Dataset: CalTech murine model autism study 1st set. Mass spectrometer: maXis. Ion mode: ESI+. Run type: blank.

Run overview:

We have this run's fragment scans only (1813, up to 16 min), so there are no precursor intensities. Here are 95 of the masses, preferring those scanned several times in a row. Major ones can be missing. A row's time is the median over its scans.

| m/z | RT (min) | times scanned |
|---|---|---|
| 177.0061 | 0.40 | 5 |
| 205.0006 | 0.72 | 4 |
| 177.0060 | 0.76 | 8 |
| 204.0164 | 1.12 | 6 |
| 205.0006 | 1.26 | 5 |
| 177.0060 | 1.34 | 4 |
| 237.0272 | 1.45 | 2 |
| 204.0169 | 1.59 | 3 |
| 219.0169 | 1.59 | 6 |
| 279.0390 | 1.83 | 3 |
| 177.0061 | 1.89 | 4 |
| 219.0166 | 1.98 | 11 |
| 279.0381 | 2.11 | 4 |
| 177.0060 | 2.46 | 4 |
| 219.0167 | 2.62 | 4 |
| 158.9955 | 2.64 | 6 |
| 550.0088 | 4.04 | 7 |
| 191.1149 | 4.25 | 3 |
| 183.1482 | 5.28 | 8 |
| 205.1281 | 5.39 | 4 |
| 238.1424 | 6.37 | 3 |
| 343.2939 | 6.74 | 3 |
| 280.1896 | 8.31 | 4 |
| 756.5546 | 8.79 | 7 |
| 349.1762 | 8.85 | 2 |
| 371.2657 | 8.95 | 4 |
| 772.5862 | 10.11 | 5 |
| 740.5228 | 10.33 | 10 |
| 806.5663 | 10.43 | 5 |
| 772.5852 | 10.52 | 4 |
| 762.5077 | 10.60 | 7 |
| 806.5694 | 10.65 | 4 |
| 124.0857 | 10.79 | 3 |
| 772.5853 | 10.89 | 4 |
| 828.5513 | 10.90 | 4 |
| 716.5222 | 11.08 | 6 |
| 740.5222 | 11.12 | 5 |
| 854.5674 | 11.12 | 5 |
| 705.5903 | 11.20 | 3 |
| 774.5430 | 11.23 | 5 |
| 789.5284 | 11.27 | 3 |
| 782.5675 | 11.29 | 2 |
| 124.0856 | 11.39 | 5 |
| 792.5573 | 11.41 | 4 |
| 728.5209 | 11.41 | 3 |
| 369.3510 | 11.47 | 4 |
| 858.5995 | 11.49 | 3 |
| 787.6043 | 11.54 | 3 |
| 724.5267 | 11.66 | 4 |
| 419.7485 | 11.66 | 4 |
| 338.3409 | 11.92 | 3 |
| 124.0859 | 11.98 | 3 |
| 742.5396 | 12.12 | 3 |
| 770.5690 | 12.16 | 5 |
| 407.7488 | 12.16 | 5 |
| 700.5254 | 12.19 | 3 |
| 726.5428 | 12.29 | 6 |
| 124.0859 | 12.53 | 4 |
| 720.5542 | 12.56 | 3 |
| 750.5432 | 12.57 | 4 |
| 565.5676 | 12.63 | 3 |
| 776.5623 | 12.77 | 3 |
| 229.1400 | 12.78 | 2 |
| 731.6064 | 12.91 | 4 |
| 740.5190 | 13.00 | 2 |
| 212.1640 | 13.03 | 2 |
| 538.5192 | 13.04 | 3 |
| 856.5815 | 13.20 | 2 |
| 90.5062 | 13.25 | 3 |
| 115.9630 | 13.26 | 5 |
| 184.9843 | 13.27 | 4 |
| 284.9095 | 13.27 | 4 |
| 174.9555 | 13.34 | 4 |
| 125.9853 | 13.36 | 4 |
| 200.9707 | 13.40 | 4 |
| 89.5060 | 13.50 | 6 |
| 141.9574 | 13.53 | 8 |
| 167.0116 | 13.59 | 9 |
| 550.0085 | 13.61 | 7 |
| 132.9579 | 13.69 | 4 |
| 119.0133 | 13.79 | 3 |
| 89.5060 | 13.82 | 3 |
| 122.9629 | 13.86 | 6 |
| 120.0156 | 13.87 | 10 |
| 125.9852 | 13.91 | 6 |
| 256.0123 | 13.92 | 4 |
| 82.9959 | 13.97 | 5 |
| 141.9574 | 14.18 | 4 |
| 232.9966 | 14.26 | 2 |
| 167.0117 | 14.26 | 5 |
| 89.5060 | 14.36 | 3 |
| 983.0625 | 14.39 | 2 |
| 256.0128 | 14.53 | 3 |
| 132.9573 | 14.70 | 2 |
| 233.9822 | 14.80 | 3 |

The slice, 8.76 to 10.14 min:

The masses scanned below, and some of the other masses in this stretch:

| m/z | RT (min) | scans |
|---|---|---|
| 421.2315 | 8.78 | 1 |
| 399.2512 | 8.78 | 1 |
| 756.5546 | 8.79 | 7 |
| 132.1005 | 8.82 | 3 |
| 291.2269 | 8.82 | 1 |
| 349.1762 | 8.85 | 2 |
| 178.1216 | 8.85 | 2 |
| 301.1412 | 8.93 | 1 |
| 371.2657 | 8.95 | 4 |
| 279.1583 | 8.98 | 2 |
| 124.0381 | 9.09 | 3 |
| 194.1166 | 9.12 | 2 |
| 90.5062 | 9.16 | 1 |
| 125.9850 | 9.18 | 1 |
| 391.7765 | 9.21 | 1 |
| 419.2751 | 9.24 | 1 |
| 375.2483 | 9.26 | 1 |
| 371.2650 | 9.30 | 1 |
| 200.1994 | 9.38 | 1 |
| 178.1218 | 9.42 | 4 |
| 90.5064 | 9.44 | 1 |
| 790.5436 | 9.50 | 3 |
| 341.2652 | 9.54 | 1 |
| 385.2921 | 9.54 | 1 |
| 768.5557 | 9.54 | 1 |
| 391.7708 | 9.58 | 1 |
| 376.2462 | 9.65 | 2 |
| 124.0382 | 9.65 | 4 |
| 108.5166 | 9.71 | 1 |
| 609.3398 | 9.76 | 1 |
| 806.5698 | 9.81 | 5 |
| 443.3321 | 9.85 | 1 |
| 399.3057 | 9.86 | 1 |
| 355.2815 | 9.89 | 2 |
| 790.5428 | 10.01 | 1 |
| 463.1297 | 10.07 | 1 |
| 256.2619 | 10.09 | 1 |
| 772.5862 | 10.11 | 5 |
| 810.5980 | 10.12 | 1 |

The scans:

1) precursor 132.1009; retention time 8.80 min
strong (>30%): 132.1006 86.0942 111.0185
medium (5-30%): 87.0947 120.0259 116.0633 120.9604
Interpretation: Best ion formula, uncertain: C6H14NO2+. This scan alone may not settle the call.

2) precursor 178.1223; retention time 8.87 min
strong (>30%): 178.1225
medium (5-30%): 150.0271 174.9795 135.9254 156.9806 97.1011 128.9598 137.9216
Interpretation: Best ion formula, uncertain: C11H16NO+.

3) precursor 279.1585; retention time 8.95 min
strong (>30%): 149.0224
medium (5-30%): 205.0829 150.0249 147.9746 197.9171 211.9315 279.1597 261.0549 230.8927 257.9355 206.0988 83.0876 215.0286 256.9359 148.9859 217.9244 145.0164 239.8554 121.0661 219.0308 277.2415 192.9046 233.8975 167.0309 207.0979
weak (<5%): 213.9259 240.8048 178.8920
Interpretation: Ion C16H23O4+, likely [M+H]+ of C16H22O4; structure open. Likely class: Benzene and substituted derivatives.
Peak assignments: 149.0224: C8H5O3+; 279.1597: precursor
Possible structures for C16H22O4 [M+H]+ (probability): Dibutyl phthalate, CCCCOC(=O)c1ccccc1C(=O)OCCCC: 0.25; Octyl hydrogen phthalate, CCCCCCCCOC(=O)c1ccccc1C(=O)O: 0.04; Diisobutyl phthalate, CC(C)COC(=O)c1ccccc1C(=O)OCC(C)C: 0.03; not listed: 0.68

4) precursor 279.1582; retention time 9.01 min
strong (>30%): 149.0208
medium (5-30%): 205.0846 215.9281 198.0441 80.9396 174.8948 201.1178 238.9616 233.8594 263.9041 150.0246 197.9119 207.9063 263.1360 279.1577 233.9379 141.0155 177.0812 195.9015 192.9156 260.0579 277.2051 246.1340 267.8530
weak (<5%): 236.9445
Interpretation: Composition C16H23O4+; not identified further. Much of the strong signal is not assigned to this ion.

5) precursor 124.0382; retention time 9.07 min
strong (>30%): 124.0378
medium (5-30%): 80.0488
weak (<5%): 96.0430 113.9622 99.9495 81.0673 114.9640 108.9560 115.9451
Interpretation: Ion C6H6NO2+, likely [M+H]+ of C6H5NO2; structure open. This scan alone may not settle the call.
Peak assignments: 80.0488: C5H6N+ (loss of CO2); 96.0430: C5H6NO+ (loss of CO); 124.0378: precursor
Possible structures for C6H5NO2 [M+H]+ (probability): nicotinic acid, O=C(O)c1cccnc1: 0.23; not listed: 0.77

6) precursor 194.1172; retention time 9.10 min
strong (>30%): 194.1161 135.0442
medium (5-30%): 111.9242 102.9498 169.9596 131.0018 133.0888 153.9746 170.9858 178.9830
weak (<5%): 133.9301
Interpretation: Ion C11H16NO2+, likely [M+H]+ of C11H15NO2; structure open.

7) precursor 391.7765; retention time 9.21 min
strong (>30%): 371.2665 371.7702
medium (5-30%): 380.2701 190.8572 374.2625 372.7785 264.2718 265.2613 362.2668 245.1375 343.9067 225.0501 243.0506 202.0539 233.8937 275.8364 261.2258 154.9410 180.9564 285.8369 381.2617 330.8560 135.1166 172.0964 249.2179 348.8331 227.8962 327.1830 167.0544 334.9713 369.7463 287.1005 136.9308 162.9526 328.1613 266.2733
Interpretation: Mass differences fit HF to 371.7702. No formula scored well. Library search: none.

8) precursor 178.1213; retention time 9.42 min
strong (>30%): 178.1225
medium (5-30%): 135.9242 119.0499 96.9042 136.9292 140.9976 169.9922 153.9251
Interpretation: Composition C11H16NO+; not identified further. This scan alone may not settle the call.

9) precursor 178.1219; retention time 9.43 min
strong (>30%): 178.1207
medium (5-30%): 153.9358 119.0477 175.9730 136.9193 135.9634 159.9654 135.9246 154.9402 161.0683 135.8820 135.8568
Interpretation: Composition C11H16NO+; not identified further. This scan alone may not settle the call.

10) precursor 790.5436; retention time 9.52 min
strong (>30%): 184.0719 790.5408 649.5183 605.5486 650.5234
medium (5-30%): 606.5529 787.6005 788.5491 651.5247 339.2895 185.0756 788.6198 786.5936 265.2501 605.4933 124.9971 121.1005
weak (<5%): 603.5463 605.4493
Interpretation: Best ion formula, uncertain: C45H77NO8P+. Likely class: Glycerophospholipids. This scan alone may not settle the call.
Peak assignments: 121.1005: C9H13+; 184.0719: C5H15NO4P+; 265.2501: C18H33O+; 339.2895: C21H39O3+; 603.5463: C43H71O+; 605.4493: C33H66O7P+; 605.5486: C39H73O4+; 649.5183: C43H69O4+; 650.5234: C39H73NO4P+; 790.5408: precursor

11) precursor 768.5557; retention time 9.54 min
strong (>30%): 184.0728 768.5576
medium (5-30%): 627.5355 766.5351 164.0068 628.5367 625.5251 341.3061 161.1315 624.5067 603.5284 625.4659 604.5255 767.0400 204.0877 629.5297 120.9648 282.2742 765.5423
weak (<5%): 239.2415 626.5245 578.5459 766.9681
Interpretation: Best ion formula, uncertain: C43H79NO8P+. Likely class: Glycerophospholipids.
Peak assignments: 161.1315: C12H17+; 184.0728: C5H15NO4P+; 578.5459: C37H72NO3+; 604.5255: C38H70NO4+; 626.5245: C37H73NO4P+; 627.5355: C41H71O4+; 628.5367: C37H75NO4P+; 768.5576: precursor

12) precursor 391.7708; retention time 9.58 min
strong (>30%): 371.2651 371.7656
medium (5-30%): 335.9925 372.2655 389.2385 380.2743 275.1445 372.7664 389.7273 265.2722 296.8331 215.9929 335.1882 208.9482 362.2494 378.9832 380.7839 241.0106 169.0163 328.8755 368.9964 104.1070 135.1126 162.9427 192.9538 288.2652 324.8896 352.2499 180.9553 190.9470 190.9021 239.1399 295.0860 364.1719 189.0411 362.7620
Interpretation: Mass differences fit HF to 371.7656. No formula scored well. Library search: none.

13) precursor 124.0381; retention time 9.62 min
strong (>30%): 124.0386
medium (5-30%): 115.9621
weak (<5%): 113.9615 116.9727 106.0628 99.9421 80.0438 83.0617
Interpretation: Best ion formula, uncertain: C6H6NO2+. This scan alone may not settle the call.

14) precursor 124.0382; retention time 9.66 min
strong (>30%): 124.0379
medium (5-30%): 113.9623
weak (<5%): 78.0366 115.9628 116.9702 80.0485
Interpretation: Best ion formula, uncertain: C6H6NO2+. This scan alone may not settle the call.

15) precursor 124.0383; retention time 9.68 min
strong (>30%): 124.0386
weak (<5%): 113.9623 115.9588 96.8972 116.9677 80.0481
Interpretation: Composition C6H6NO2+; not identified further. This scan alone may not settle the call.

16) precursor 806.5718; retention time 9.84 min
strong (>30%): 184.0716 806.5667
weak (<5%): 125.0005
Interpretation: A weak lead: PC 38:6, C46H80NO8P, [M+H]+. This scan alone may not settle the call.
Peak assignments: 125.0005: C2H6O4P+; 184.0716: C5H15NO4P+; 806.5667: precursor

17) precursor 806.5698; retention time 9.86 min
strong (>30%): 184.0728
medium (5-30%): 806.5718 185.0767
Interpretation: A weak lead: PC 38:6, C46H80NO8P, [M+H]+. This scan alone may not settle the call.
Peak assignments: 184.0728: C5H15NO4P+; 806.5718: precursor

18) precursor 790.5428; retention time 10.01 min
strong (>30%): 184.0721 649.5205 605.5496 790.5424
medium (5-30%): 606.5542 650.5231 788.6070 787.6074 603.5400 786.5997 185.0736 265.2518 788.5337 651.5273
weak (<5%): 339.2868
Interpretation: Best ion formula, uncertain: C45H77NO8P+. This scan alone may not settle the call.
Peak assignments: 184.0721: C5H15NO4P+; 265.2518: C18H33O+; 339.2868: C21H39O3+; 605.5496: C39H73O4+; 649.5205: C43H69O4+; 790.5424: precursor

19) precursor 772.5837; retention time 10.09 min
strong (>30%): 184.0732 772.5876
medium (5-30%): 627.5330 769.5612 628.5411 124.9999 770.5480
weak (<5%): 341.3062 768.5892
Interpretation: Composition C43H83NO8P+; not identified further. Likely class: Glycerophospholipids.
Peak assignments: 124.9999: C2H6O4P+; 184.0732: C5H15NO4P+; 627.5330: C41H71O4+; 628.5411: C37H75NO4P+; 772.5876: precursor

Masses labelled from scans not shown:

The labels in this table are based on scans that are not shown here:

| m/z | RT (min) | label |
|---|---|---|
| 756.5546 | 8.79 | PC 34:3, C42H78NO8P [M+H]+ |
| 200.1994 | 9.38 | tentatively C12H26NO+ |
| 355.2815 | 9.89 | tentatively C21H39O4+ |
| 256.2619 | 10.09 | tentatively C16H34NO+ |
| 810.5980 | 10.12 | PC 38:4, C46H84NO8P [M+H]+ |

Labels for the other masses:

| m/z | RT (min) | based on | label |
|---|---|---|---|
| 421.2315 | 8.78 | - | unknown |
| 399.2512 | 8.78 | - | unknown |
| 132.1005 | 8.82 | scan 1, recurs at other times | tentatively C6H14NO2+ (perhaps background, or a peak's tail) |
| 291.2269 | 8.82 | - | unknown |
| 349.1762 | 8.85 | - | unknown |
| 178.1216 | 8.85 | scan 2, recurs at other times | tentatively C11H16NO+ (perhaps background, or a peak's tail) |
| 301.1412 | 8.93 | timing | probably [M+Na]+ of the molecule that gives 279.1583 (C16H22O4) |
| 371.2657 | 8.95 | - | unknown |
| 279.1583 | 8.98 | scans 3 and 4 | probably C16H22O4 [M+H]+ |
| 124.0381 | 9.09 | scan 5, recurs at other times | probably C6H5NO2 [M+H]+ (perhaps background, or a peak's tail) |
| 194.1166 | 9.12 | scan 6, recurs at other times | probably C11H15NO2 [M+H]+ (perhaps background, or a peak's tail) |
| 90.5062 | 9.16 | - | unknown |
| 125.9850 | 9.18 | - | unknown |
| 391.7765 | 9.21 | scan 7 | unknown |
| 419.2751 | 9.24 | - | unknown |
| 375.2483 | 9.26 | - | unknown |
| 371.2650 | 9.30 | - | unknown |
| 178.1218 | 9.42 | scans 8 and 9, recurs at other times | probably C11H16NO+ (perhaps background, or a peak's tail) |
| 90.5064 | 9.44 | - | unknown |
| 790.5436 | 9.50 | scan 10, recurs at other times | tentatively C45H77NO8P+ (perhaps background, or a peak's tail) |
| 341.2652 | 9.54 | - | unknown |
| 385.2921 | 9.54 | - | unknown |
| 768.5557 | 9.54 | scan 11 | tentatively C43H79NO8P+ |
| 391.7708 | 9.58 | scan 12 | unknown |
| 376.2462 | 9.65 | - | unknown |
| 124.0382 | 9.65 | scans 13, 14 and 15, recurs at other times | tentatively C6H6NO2+ (perhaps background, or a peak's tail) |
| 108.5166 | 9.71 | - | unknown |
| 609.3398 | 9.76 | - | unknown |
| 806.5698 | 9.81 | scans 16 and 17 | tentatively PC 38:6, C46H80NO8P [M+H]+ |
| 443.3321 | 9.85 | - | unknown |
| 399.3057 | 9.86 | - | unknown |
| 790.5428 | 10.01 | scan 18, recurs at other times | tentatively C45H77NO8P+ (perhaps background, or a peak's tail) |
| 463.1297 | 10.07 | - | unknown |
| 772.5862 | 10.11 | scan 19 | C43H83NO8P+ |

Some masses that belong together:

- At 8.98 min, 2 masses probably come from one molecule, C16H22O4: 279.1583 [M+H]+ and 301.1412 [M+Na]+.